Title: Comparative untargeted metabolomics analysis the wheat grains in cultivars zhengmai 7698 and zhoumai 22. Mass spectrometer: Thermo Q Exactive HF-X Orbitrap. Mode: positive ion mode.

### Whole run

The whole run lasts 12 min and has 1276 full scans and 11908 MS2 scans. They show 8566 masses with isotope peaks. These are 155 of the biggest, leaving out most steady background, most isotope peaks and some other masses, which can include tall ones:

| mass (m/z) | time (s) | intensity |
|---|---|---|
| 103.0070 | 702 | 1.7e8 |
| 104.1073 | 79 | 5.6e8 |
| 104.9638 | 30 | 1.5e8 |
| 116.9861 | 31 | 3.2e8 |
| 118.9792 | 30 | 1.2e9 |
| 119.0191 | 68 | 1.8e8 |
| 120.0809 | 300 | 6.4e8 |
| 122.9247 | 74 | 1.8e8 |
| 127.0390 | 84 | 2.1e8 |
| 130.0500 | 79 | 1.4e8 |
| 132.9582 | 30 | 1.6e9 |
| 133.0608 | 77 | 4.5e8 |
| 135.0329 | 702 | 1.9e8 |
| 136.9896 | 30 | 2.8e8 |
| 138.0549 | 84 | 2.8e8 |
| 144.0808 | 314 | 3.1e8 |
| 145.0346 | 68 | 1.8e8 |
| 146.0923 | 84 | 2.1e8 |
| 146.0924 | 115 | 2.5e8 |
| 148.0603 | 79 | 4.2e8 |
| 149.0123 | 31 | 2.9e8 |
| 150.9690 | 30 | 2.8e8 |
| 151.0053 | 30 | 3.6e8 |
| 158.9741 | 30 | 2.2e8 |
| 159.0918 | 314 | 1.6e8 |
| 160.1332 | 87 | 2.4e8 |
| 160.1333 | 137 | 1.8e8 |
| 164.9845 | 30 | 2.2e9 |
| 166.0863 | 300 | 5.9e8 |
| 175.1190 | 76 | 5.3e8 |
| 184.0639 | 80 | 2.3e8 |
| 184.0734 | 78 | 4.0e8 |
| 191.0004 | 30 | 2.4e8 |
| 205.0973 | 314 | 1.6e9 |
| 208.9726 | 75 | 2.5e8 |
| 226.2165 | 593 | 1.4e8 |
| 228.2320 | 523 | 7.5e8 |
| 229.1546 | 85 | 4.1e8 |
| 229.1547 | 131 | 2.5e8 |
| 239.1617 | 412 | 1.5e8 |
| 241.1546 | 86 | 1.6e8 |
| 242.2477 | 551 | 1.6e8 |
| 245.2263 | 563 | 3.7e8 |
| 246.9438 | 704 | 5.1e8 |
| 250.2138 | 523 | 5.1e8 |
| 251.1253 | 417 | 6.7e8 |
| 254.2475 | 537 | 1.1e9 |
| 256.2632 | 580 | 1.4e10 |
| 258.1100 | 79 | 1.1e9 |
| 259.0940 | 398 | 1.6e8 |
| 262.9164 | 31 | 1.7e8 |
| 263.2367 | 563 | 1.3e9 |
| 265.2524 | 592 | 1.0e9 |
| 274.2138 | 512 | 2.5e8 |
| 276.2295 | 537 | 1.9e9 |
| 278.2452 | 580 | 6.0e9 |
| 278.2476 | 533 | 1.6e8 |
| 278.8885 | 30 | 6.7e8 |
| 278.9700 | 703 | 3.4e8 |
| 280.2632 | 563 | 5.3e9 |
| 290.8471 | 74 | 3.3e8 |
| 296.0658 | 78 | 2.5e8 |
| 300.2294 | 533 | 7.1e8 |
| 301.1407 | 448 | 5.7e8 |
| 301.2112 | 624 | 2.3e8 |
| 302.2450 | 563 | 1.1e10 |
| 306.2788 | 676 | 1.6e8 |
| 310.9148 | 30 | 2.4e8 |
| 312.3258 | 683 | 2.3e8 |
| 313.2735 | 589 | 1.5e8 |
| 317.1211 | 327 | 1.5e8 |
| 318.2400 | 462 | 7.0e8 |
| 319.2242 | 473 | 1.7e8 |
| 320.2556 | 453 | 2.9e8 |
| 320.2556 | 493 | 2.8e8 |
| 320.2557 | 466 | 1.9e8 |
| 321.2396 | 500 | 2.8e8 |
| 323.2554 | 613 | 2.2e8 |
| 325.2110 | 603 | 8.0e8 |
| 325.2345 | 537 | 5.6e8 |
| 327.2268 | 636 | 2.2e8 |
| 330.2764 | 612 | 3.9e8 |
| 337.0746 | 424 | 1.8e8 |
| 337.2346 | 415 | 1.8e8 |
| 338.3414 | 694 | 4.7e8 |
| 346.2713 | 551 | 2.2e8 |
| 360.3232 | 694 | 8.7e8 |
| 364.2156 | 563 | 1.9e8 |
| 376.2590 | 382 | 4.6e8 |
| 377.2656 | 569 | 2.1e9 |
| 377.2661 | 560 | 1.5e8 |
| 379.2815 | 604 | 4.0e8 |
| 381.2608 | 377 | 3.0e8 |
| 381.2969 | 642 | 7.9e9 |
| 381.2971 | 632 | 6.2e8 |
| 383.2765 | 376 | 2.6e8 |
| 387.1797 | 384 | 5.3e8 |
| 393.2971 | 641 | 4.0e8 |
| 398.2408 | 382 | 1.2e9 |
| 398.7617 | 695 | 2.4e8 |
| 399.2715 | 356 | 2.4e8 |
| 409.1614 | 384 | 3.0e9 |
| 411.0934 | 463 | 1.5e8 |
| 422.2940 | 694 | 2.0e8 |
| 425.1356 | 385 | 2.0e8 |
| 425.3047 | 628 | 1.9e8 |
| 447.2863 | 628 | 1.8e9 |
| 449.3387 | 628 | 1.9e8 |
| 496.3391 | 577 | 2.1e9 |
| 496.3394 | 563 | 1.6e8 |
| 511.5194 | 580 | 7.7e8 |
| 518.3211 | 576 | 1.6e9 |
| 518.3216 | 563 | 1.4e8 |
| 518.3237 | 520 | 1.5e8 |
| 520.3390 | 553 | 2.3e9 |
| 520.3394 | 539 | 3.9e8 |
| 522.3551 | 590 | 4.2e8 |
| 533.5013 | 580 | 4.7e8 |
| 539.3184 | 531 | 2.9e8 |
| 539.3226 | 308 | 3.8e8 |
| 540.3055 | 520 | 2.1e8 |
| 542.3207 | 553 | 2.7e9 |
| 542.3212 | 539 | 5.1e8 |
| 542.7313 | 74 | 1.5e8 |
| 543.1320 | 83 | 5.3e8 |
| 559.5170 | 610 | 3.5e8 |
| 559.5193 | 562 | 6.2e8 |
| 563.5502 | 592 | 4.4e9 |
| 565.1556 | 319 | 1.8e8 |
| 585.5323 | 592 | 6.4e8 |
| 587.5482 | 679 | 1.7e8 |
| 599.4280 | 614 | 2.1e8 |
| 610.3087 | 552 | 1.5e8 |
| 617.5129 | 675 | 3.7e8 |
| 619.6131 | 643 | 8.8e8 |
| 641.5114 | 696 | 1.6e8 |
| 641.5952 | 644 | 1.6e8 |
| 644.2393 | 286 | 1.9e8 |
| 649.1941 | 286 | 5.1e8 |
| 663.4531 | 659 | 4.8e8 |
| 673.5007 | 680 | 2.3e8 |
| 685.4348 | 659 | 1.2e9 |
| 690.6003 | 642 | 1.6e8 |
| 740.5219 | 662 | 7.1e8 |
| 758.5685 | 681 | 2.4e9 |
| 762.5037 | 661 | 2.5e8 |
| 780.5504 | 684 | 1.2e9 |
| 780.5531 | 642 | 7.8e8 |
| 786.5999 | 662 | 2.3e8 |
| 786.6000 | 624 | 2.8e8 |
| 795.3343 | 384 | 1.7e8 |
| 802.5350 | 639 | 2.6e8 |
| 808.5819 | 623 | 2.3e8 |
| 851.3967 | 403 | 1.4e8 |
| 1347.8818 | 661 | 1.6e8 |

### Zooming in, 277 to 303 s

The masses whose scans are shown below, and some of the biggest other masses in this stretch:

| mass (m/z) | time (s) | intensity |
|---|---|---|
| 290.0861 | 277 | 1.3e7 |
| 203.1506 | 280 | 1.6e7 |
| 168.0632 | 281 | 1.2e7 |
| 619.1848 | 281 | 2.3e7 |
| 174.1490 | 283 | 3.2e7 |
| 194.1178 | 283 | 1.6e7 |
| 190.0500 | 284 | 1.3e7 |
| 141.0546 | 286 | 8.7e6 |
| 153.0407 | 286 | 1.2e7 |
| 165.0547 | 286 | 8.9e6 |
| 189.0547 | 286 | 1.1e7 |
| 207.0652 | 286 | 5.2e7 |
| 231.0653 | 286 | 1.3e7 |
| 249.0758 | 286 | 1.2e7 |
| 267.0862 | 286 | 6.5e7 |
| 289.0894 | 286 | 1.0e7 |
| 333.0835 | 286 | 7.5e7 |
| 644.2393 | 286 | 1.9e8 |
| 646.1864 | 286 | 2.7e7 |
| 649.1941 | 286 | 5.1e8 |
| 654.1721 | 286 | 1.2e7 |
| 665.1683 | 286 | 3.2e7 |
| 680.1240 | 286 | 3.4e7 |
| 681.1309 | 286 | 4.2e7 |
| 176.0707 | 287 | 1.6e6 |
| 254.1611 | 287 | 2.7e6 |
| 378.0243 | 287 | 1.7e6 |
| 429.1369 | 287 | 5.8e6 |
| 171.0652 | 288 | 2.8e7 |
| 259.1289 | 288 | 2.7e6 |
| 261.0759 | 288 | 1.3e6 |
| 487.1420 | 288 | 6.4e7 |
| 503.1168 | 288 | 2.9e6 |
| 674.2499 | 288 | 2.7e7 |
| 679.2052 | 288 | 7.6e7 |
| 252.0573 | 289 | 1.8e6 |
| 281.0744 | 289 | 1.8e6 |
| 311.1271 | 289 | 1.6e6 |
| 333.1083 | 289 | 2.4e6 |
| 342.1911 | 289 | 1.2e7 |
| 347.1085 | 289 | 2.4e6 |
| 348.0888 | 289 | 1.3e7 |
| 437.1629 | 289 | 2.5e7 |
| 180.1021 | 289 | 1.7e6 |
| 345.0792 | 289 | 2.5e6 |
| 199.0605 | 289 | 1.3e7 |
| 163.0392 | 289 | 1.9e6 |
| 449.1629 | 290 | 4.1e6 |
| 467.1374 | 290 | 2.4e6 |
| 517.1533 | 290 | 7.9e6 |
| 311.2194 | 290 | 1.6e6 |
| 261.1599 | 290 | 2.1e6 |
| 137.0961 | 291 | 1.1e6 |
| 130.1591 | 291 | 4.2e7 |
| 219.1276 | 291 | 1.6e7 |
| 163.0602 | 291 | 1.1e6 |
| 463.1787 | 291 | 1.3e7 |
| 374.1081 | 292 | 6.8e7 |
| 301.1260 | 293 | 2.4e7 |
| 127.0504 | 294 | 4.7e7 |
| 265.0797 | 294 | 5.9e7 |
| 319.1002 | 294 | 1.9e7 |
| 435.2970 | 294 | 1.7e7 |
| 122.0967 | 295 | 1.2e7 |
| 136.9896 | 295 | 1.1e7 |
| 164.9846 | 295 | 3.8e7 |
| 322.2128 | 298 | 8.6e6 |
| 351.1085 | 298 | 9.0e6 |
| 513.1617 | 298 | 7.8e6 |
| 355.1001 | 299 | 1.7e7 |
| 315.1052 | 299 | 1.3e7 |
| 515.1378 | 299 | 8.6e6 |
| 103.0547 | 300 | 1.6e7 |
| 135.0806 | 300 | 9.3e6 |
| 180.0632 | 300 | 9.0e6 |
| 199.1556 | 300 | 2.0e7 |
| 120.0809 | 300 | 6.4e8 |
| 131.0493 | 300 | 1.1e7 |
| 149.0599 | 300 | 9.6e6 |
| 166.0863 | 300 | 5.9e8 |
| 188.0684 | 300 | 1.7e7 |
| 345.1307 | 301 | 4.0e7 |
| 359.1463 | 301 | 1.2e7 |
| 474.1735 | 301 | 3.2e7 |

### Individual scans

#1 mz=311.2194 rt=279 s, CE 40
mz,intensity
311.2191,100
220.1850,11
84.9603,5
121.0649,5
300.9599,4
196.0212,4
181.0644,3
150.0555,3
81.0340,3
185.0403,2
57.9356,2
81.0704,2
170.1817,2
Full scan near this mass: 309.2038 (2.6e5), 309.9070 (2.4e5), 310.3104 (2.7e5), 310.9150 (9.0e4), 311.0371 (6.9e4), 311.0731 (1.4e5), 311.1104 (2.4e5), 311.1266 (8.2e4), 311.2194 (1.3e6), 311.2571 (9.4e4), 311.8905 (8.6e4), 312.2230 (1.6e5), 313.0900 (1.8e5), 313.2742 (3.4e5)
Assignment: Tentative composition C16H32NaO4+. Another ion of the same compound would help confirm this.

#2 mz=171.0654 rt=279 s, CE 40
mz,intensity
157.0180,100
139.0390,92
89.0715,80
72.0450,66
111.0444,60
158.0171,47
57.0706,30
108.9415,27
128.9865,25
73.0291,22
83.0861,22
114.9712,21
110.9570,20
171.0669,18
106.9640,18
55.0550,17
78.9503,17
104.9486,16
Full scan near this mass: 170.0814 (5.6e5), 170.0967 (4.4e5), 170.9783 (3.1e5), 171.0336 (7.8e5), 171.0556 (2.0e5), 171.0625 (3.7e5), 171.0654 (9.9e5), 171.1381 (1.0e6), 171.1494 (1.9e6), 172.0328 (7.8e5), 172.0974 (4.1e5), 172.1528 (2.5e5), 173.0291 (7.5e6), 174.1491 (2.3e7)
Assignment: The ion is C8H11O4+. A better scan would help confirm this. The spectrum may be mixed.

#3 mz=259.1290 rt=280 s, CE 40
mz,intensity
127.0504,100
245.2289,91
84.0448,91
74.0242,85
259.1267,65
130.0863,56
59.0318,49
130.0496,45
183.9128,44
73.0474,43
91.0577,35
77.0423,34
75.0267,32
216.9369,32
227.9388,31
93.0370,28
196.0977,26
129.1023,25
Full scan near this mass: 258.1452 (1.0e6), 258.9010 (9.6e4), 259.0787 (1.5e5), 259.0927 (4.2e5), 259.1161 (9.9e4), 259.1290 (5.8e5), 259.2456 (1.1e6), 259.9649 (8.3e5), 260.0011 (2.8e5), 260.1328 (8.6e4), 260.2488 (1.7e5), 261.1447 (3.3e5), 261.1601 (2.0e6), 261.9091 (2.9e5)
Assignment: Losses from the precursor: C5H7NO3 to 130.0863. Fragments with one fitting formula: 130.0496 C5H8NO3+, 127.0504 C5H7N2O2+, 84.0448 C4H6NO+, 74.0242 C2H4NO2+. Often a marker: 84.0448 (glutamate or glutamine fragment); isomers are possible. The spectrum may be mixed.

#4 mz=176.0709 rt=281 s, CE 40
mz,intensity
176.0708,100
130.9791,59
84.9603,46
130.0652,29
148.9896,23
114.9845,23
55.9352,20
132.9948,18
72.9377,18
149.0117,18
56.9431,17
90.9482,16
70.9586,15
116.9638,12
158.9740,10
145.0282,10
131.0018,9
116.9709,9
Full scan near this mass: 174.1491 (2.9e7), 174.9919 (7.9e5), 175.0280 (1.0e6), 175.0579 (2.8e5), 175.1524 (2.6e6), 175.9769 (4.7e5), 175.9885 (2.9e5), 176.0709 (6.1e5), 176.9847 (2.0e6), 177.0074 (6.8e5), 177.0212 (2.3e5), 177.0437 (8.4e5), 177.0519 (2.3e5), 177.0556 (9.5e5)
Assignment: Tentative composition C10H10NO2+. A better scan would help confirm this. Much of the strong signal is not assigned to this ion. The spectrum may be mixed.

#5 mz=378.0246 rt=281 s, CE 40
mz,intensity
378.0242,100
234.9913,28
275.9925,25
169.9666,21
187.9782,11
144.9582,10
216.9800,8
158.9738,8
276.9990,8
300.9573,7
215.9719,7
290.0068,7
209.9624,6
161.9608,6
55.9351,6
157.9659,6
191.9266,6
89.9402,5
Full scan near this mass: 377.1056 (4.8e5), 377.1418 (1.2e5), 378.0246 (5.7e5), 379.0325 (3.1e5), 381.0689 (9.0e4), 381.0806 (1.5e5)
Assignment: Likely inorganic or metal-containing ion. Estimated probability 0.80.

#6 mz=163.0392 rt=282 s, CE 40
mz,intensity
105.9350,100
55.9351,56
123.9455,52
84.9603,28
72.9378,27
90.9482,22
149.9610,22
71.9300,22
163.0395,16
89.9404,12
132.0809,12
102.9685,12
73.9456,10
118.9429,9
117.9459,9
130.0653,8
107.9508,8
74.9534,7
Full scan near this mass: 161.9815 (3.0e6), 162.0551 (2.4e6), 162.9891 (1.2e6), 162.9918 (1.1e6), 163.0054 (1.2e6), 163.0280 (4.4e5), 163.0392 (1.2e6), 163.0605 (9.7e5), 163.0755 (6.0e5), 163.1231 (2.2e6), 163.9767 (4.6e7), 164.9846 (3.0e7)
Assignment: Likely inorganic or metal-containing ion. Estimated probability 0.80. The spectrum may be mixed.

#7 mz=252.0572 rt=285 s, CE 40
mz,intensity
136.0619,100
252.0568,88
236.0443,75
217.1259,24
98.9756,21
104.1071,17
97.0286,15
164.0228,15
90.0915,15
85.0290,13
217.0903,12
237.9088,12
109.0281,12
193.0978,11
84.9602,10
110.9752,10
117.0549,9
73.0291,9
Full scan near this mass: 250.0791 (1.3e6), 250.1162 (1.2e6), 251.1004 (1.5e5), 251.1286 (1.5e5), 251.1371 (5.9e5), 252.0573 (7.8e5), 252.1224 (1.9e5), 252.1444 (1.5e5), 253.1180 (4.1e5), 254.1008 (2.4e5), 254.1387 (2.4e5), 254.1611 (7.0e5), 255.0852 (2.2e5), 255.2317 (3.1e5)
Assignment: No confident match or formula.

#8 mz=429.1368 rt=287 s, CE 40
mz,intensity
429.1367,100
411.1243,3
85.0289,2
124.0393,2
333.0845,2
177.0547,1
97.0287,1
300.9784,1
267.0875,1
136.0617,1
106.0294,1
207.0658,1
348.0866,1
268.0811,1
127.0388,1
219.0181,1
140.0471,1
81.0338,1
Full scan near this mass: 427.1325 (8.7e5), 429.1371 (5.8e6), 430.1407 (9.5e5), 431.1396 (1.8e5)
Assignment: Fragments with one fitting formula: 97.0287 C5H5O2+, 85.0289 C4H5O2+, 81.0338 C5H5O+.

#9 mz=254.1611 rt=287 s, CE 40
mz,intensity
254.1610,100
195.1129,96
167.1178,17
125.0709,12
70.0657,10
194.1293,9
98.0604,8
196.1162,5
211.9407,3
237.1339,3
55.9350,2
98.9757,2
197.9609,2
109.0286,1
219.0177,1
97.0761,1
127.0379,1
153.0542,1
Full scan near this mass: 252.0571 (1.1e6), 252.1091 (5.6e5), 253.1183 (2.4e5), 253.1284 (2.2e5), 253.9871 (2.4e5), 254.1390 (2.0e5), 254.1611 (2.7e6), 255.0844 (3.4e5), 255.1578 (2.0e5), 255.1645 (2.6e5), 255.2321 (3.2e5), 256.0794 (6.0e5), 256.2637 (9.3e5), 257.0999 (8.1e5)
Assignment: [M+H]+ of C11H19N5O2; a weak lead is Verpacamide A, NC(N)=NCCCC1NC(=O)C2CCCN2C1=O or something close to it. Estimated probability 0.59.
Fragment ions: 254.1610 = C11H20N5O2+ precursor; 195.1129 = C10H15N2O2+ (CH5N3 lost); 194.1293 = C10H16N3O+ (CH4N2O lost); 167.1178 = C9H15N2O+ (C2H5N3O lost); 125.0709 = C6H9N2O+; 98.0604 = C5H8NO+; 70.0657 = C4H8N+

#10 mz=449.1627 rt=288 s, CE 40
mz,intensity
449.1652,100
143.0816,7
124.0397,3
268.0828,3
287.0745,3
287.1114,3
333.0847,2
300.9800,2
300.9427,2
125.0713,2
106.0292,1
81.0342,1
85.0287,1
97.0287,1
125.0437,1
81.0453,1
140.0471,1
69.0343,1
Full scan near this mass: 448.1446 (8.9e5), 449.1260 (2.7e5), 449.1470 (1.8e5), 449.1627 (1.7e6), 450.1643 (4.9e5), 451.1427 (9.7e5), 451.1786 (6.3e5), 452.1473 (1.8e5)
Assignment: Losses from the precursor: C6H10O5 to 287.1114. Fragments with one fitting formula: 143.0816 C6H11N2O2+, 125.0713 C6H9N2O+, 124.0397 C6H6NO2+, 97.0287 C5H5O2+, 85.0287 C4H5O2+, 81.0453 C4H5N2+, 81.0342 C5H5O+, 69.0343 C4H5O+. Ranked ion formulas (unconfirmed): C15H25N6O10+ 0.40.

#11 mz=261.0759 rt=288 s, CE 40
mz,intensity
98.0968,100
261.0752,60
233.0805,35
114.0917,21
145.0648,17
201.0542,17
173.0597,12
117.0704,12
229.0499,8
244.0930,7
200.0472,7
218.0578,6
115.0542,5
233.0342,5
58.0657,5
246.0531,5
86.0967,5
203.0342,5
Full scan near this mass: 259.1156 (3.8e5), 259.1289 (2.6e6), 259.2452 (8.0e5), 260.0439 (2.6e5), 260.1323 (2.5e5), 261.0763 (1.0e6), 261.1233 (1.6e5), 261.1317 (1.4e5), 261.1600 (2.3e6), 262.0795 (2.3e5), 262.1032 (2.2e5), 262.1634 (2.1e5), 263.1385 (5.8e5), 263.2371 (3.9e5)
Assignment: Tentative composition C14H13O5+. The spectrum may be mixed.

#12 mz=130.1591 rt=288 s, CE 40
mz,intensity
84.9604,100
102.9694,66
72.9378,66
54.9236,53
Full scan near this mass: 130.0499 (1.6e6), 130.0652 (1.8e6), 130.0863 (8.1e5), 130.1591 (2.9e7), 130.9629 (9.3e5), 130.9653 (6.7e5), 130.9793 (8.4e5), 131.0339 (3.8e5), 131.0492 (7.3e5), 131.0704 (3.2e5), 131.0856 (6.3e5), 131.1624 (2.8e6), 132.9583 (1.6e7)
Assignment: The ion is C8H20N+. Much of the strong signal is not assigned to this ion.

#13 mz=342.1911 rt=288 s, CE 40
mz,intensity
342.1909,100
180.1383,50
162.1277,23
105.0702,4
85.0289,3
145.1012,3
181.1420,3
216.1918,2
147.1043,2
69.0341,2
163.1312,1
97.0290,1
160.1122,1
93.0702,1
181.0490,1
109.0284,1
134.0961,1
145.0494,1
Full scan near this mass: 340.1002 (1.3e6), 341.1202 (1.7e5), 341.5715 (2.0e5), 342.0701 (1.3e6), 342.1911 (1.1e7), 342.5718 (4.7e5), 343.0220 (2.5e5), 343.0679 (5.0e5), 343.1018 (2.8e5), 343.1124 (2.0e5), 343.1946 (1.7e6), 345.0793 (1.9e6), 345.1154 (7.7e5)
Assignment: Ion C17H28NO6+, likely [M+H]+ of C17H27NO6; structure open. Estimated probability 0.76.
Fragment ions: 342.1909 = C17H28NO6+ precursor; 180.1383 = C11H18NO+; 162.1277 = C11H16N+; 145.1012 = C11H13+; 105.0702 = C8H9+; 85.0289 = C4H5O2+

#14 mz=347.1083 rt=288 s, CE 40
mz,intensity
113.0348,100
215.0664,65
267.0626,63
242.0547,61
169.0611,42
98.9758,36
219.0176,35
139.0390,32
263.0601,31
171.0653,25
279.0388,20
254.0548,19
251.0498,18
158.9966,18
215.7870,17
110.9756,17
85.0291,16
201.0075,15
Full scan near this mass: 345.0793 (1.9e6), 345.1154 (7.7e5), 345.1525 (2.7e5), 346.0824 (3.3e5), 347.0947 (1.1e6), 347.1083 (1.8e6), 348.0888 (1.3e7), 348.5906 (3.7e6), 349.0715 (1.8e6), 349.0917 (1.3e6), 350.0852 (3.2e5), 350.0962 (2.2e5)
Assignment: Ion C13H19N2O9+, likely [M+H]+ of C13H18N2O9; structure open. Estimated probability 0.75.
Fragment ions: 279.0388 = C12H9NO7+•; 267.0626 = C11H11N2O6+; 254.0548 = C10H10N2O6+•; 242.0547 = C9H10N2O6+•; 215.0664 = C8H11N2O5+; 171.0653 = C8H11O4+; 169.0611 = C7H9N2O3+; 139.0390 = C7H7O3+; 113.0348 = C4H5N2O2+; 85.0291 = C4H5O2+

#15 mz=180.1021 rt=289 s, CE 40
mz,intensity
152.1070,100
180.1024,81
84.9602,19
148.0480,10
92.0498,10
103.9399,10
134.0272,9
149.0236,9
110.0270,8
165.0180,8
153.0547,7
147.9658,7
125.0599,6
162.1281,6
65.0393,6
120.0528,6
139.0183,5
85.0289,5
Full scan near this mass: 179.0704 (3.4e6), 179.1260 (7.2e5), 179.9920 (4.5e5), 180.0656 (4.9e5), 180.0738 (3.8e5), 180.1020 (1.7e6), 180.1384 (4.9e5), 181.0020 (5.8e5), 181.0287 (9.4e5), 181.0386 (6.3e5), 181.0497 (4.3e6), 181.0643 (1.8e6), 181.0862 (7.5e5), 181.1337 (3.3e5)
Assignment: [M+H]+ of C10H13NO2, probably fusaric acid, CCCCc1ccc(C(=O)O)nc1. Estimated probability 0.71. The spectrum may be mixed.
Chance of each structure for C10H13NO2 [M+H]+: 0.71 fusaric acid, CCCCc1ccc(C(=O)O)nc1; 0.29 other
Fragment ions: 180.1024 = C10H14NO2+ precursor; 152.1070 = C9H14NO+ (CO lost); 125.0599 = C7H9O2+ (C3H5N lost); 92.0498 = C6H6N+ (C4H8O2 lost); 85.0289 = C4H5O2+ (C6H9N lost); 65.0393 = C5H5+

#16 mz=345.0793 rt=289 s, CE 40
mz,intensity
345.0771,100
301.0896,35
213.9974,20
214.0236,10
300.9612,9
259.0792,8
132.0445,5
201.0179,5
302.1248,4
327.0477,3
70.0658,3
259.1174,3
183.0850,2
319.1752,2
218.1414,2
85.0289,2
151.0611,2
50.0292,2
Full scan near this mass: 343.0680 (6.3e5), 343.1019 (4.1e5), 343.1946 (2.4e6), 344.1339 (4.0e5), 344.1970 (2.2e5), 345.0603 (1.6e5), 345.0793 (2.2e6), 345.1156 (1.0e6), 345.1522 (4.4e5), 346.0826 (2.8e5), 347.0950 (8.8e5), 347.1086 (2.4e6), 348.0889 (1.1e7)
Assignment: Losses from the precursor: CO2 to 301.0896, C3H2O3 to 259.0792. Fragments with one fitting formula: 85.0289 C4H5O2+, 70.0658 C4H8N+.

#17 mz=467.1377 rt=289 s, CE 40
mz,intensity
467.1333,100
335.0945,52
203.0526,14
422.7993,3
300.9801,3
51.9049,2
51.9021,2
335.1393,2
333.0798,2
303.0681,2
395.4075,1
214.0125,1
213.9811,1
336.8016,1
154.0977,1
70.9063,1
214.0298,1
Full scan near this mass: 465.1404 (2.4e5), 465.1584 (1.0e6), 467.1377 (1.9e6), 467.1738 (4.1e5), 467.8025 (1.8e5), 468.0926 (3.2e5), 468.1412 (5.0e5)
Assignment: Ranked ion formulas (unconfirmed): C23H23N4O5S+ 0.17.

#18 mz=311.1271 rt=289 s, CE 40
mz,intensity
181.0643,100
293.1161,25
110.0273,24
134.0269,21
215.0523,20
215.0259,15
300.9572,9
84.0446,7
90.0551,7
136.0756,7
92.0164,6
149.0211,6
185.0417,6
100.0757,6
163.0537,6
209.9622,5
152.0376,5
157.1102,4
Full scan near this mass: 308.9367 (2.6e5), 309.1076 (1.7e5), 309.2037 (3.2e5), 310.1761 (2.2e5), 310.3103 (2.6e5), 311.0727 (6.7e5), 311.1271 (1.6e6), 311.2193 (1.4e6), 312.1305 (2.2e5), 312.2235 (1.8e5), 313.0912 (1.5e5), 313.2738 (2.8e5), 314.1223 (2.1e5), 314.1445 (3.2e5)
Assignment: Ion C11H23N2O6S+, likely [M+H]+ of C11H22N2O6S; structure open. Estimated probability 0.87. The spectrum may be mixed.
Chance of each structure for C11H22N2O6S [M+H]+: 0.22 CC(C)(CO)C(O)C(=O)NCCC(=O)NCCS(=O)O (in silico); 0.78 other
Fragment ions: 293.1161 = C11H21N2O5S+ (H2O lost); 215.0259 = C8H9NO4S+•; 181.0643 = C5H13N2O3S+; 163.0537 = C5H11N2O2S+; 152.0376 = C4H10NO3S+; 136.0756 = C8H10NO+; 134.0269 = C4H8NO2S+; 110.0273 = C2H8NO2S+; 100.0757 = C5H10NO+; 92.0164 = C2H6NOS+; 90.0551 = C3H8NO2+; 84.0446 = C4H6NO+

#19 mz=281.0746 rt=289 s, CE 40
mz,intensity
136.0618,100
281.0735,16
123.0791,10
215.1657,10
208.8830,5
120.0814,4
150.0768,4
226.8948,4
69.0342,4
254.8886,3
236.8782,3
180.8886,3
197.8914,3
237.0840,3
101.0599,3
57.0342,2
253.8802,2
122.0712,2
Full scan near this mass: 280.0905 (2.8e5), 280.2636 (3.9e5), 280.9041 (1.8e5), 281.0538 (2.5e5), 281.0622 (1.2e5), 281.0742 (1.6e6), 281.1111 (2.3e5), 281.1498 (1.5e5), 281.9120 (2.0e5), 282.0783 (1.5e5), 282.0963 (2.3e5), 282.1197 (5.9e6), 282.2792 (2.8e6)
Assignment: Likely inorganic or metal-containing ion. A better scan would help confirm this. Estimated probability 0.78.

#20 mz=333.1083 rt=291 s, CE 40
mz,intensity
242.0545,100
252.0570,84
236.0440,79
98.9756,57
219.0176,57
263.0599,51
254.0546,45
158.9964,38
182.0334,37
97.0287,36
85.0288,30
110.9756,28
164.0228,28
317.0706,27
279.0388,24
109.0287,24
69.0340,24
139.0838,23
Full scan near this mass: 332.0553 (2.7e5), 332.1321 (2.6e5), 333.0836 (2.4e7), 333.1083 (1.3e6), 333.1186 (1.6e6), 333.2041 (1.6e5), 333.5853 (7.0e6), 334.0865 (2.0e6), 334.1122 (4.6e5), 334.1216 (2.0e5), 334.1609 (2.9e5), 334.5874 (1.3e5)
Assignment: Appears at about the same time as scan 18, and the two masses fit one molecule, C11H22N2O6S, as [M+H]+ there and [M+Na]+ here. Going by this scan only: Fragments with one fitting formula: 109.0287 C6H5O2+, 97.0287 C5H5O2+, 85.0288 C4H5O2+, 69.0340 C4H5O+. The spectrum may be mixed.

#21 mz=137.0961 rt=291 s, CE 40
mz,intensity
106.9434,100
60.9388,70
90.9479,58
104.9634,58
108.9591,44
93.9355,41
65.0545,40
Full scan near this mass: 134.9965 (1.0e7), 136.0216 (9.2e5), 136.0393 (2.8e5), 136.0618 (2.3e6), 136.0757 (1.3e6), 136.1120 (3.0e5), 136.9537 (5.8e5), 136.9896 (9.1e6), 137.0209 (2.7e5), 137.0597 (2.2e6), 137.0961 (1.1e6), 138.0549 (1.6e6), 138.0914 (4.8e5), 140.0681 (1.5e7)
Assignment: The ion is C9H13O+. A better scan would help confirm this. Much of the strong signal is not assigned to this ion. The spectrum may be mixed.

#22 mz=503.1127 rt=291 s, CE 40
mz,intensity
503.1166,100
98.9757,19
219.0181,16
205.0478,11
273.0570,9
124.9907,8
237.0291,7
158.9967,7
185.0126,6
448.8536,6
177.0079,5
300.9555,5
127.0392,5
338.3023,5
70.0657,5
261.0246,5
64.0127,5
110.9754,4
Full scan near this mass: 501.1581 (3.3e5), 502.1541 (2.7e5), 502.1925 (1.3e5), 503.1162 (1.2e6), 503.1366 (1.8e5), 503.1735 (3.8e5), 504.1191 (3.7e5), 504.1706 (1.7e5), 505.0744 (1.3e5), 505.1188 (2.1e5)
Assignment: Fragments with one fitting formula: 127.0392 C6H7O3+, 70.0657 C4H8N+. Often a marker: 70.0657 (proline immonium); isomers are possible.

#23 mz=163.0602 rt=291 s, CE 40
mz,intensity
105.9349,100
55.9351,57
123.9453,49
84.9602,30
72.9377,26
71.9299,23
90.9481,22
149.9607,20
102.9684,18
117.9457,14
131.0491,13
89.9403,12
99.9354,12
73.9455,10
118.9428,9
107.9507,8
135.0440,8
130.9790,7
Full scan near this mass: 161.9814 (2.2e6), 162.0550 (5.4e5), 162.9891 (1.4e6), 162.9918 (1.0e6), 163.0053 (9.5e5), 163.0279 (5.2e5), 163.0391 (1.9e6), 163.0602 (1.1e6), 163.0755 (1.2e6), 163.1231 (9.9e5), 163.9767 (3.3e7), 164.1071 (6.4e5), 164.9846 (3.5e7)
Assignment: The ion is C6H11O5+. Possibly formed in the source. Much of the strong signal is not assigned to this ion. The spectrum may be mixed.

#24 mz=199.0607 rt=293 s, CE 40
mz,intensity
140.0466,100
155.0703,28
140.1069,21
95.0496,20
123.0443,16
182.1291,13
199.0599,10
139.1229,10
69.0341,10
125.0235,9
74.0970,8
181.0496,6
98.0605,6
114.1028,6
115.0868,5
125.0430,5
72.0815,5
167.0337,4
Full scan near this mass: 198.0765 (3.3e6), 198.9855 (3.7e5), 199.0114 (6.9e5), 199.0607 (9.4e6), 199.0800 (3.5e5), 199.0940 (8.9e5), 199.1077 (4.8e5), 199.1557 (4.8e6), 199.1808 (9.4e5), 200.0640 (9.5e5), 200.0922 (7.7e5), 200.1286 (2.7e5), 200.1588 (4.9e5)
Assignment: Tentative composition C9H11O5+. Estimated probability 0.80.
Chance of each structure for C9H10O5 [M+H]+: 0.10 Syringic acid, COc1cc(C(=O)O)cc(OC)c1O; 0.03 3-Hydroxy-4,5-dimethoxybenzoic acid, COc1cc(C(=O)O)cc(O)c1OC; 0.87 other
Fragment ions: 199.0599 = C9H11O5+ precursor; 181.0496 = C9H9O4+ (H2O lost); 155.0703 = C8H11O3+ (CO2 lost); 140.0466 = C7H8O3+•; 125.0235 = C6H5O3+ (C3H6O2 lost); 123.0443 = C7H7O2+ (C2H4O3 lost); 95.0496 = C6H7O+; 69.0341 = C4H5O+

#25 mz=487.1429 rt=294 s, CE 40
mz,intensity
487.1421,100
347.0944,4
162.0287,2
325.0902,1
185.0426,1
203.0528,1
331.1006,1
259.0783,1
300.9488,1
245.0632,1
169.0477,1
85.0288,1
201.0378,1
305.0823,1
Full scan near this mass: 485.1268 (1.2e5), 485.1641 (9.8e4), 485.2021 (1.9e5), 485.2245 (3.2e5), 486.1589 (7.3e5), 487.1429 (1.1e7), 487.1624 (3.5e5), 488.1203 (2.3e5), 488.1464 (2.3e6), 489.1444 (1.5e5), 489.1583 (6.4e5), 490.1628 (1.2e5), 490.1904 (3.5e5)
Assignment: Level 3: related to the [M+Na]+ ion of 3-[4-(beta-D-Glucopyranosyloxy)-3,5-dimethoxyphenyl]-2-propen-1-yl beta-D-glucopyranoside, COc1cc(C=CCOC2OC(CO)C(O)C(O)C2O)cc(OC)c1OC1OC(CO)C(O)C(O)C1O, with -C4H6O (-70.0419 Da). Likely C19H28O13, observed as [M+Na]+. The formula is firmer than the structure.
Fragment ions: 487.1421 = C19H28NaO13+ precursor; 347.0944 = C12H20NaO10+; 331.1006 = C12H20NaO9+; 325.0902 = C13H18NaO8+; 259.0783 = C9H16NaO7+; 245.0632 = C8H14NaO7+; 203.0528 = C6H12NaO6+; 201.0378 = C6H10NaO6+; 185.0426 = C6H10NaO5+; 169.0477 = C6H10NaO4+; 162.0287 = C7H7NaO3+•; 85.0288 = C4H5O2+

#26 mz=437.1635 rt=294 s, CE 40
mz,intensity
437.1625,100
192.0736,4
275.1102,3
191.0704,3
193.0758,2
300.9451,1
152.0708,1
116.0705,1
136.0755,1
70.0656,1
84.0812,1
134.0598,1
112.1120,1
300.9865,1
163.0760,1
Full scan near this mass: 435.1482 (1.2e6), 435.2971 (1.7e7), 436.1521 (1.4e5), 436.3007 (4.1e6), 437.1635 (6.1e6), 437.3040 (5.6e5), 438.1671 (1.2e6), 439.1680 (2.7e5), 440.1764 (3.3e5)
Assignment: Losses from the precursor: C6H10O5 to 275.1102. Fragments with one fitting formula: 116.0705 C5H10NO2+, 112.1120 C7H14N+, 84.0812 C5H10N+, 70.0656 C4H8N+. Often a marker: 84.0812 (lysine or pipecolate immonium), 70.0656 (proline immonium); isomers are possible.

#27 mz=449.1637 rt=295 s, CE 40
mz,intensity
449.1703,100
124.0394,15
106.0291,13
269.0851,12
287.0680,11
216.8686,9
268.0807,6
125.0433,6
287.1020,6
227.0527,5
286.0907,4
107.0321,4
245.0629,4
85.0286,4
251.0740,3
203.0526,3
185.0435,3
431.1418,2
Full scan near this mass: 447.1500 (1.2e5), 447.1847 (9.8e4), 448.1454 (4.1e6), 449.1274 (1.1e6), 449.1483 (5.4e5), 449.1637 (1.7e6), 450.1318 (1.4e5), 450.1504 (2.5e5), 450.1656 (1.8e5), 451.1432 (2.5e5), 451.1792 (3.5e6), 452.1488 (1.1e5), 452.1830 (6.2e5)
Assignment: Fragments with one fitting formula: 85.0286 C4H5O2+.

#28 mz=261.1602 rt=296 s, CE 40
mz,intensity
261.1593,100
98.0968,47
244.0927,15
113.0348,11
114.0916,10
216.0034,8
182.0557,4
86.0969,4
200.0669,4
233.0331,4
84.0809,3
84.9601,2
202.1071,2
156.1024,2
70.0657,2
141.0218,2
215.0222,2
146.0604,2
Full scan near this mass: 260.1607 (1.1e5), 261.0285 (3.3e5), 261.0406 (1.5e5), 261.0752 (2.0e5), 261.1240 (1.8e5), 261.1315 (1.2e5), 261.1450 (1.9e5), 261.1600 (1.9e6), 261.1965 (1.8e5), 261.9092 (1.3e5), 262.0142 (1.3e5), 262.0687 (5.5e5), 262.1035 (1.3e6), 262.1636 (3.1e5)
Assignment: Tentative composition C15H21N2O2+. Estimated probability 0.63.
Fragment ions: 261.1593 = C15H21N2O2+ precursor; 156.1024 = C8H14NO2+; 114.0916 = C6H12NO+; 113.0348 = C4H5N2O2+; 98.0968 = C6H12N+; 86.0969 = C5H12N+; 84.0809 = C5H10N+; 70.0657 = C4H8N+

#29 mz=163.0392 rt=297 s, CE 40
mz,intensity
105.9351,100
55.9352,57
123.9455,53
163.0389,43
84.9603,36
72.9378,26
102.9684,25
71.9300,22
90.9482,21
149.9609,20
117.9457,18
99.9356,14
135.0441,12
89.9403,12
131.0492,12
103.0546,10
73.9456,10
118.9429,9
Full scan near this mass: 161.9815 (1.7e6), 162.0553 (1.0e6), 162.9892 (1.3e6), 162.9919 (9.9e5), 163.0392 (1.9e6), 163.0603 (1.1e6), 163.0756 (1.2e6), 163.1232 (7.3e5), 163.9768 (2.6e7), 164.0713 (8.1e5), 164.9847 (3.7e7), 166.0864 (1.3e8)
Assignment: Likely inorganic or metal-containing ion. A better scan would help confirm this. Estimated probability 0.78. The spectrum may be mixed.

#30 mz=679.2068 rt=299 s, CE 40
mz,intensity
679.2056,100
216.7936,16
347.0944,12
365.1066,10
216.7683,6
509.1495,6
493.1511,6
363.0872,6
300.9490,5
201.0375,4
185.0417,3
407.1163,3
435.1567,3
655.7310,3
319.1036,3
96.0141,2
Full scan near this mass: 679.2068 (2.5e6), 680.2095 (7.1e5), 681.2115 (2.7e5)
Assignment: Ion C26H40NaO19+, likely [M+Na]+ of C26H40O19; structure open. A better scan would help confirm this. Estimated probability 0.92.
Fragment ions: 679.2056 = C26H40NaO19+ precursor; 407.1163 = C14H24NaO12+; 365.1066 = C12H22NaO11+; 363.0872 = C21H15O6+; 347.0944 = C12H20NaO10+; 319.1036 = C13H19O9+; 201.0375 = C6H10NaO6+; 185.0417 = C6H10NaO5+

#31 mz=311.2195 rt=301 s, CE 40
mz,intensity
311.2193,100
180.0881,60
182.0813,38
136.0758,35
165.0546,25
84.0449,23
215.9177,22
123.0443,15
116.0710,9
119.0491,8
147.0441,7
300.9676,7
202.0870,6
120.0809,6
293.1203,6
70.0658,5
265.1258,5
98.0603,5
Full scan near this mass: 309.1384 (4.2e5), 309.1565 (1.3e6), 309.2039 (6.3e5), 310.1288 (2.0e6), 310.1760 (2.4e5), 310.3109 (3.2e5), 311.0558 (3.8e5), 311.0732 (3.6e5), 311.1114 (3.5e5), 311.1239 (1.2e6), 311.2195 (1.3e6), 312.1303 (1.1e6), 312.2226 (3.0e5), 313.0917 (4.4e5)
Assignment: Fragments with one fitting formula: 120.0809 C8H10N+, 98.0603 C5H8NO+, 84.0449 C4H6NO+, 70.0658 C4H8N+. Often a marker: 84.0449 (glutamate or glutamine fragment); isomers are possible. The spectrum may be mixed.

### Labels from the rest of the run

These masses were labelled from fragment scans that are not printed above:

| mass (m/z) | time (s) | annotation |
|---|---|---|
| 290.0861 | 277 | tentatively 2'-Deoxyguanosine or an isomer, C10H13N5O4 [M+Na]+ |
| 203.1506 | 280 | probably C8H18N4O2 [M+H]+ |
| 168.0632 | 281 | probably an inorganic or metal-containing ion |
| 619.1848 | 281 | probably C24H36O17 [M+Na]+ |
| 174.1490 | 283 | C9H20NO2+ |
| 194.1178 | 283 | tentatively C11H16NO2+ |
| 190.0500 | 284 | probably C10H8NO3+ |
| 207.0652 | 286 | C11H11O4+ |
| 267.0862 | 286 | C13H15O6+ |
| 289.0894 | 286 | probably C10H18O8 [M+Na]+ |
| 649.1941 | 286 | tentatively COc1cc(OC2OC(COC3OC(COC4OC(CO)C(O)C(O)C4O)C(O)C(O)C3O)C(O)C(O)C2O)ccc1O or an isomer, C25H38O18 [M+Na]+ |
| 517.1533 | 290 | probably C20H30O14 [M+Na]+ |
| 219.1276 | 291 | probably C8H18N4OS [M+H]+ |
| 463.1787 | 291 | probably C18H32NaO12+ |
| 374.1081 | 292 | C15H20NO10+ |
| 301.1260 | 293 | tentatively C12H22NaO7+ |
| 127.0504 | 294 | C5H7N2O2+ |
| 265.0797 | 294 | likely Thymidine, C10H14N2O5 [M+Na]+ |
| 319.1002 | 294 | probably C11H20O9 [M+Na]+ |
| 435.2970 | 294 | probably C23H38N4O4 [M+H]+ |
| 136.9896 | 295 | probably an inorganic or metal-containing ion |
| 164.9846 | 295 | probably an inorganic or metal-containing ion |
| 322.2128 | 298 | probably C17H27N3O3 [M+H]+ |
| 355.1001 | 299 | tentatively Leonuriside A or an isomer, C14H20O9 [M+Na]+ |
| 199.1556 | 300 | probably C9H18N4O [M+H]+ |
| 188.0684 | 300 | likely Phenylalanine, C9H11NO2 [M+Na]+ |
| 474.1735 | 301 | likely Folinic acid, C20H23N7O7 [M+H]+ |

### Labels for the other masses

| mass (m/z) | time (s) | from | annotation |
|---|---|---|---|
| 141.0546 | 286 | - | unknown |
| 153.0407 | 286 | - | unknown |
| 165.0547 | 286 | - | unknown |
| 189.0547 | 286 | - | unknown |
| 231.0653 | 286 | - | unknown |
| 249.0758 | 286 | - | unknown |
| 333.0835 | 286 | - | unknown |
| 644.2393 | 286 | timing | probably [M+NH4]+ of the molecule that gives 649.1941 (C25H38O18) |
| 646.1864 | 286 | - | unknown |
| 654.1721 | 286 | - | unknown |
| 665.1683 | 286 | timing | probably [M+K]+ of the molecule that gives 649.1941 (C25H38O18) |
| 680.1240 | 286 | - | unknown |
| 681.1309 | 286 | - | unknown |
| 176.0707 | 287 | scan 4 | tentatively C10H10NO2+ (the spectrum may be mixed) |
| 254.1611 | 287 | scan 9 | tentatively Verpacamide A or an isomer, C11H19N5O2 [M+H]+ |
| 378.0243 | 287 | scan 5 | probably an inorganic or metal-containing ion |
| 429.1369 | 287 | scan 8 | unknown |
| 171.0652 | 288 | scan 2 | probably C8H11O4+ (the spectrum may be mixed) |
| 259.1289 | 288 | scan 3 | unknown |
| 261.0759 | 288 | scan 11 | tentatively C14H13O5+ (the spectrum may be mixed) |
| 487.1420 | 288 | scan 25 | probably C19H28O13 [M+Na]+ |
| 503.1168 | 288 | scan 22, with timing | probably [M+K]+ of the molecule that gives 487.1420 (C19H28O13) |
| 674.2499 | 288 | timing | probably [M+NH4]+ of the molecule that gives 679.2052 (C26H40O19) |
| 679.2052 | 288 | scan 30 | probably C26H40O19 [M+Na]+ |
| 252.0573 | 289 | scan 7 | unknown |
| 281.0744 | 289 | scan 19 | probably an inorganic or metal-containing ion |
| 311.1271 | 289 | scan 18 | probably C11H22N2O6S [M+H]+ (the spectrum may be mixed) |
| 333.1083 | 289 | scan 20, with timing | probably [M+Na]+ of the molecule that gives 311.1271 (C11H22N2O6S) |
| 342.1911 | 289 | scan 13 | probably C17H27NO6 [M+H]+ |
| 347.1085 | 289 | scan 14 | probably C13H18N2O9 [M+H]+ |
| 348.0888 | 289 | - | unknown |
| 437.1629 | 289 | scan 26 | unknown |
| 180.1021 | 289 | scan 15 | likely fusaric acid, C10H13NO2 [M+H]+ (the spectrum may be mixed) |
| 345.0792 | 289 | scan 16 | unknown |
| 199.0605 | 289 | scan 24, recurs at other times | tentatively C9H11O5+ (perhaps background, or a peak's tail) |
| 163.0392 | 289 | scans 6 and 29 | probably an inorganic or metal-containing ion |
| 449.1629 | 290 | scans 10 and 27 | unknown |
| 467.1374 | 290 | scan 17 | unknown |
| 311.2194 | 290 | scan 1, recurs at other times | tentatively C16H32NaO4+ (perhaps background, or a peak's tail) |
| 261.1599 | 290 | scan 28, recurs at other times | tentatively C15H21N2O2+ (perhaps background, or a peak's tail) |
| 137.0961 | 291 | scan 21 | probably C9H13O+ (the spectrum may be mixed) |
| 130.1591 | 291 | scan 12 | probably C8H20N+ (the spectrum may be mixed) |
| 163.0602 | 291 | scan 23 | probably C6H11O5+ (the spectrum may be mixed) |
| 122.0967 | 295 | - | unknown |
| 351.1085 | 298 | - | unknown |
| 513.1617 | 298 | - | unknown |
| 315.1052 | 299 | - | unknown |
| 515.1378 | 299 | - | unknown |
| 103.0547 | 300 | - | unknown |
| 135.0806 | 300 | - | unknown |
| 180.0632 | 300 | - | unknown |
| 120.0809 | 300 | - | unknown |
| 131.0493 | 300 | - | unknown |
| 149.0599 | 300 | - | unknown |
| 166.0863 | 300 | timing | probably [M+H]+ of the molecule that gives 188.0684 (likely Phenylalanine) |
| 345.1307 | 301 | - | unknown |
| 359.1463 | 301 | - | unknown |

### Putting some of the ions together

- At 286 s, 3 masses probably come from one molecule, tentatively COc1cc(OC2OC(COC3OC(COC4OC(CO)C(O)C(O)C4O)C(O)C(O)C3O)C(O)C(O)C2O)ccc1O or an isomer (C25H38O18): 649.1941 [M+Na]+, 644.2393 [M+NH4]+ and 665.1683 [M+K]+.
- At 288 s, 2 masses probably come from one molecule, C26H40O19: 679.2052 [M+Na]+ and 674.2499 [M+NH4]+.
- At 288 s, 2 masses probably come from one molecule, C19H28O13: 487.1420 [M+Na]+ and 503.1168 [M+K]+.
- At 289 s, 2 masses probably come from one molecule, C11H22N2O6S: 311.1271 [M+H]+ and 333.1083 [M+Na]+.
- At 300 s, 2 masses probably come from one molecule, likely Phenylalanine (C9H11NO2): 188.0684 [M+Na]+ and 166.0863 [M+H]+.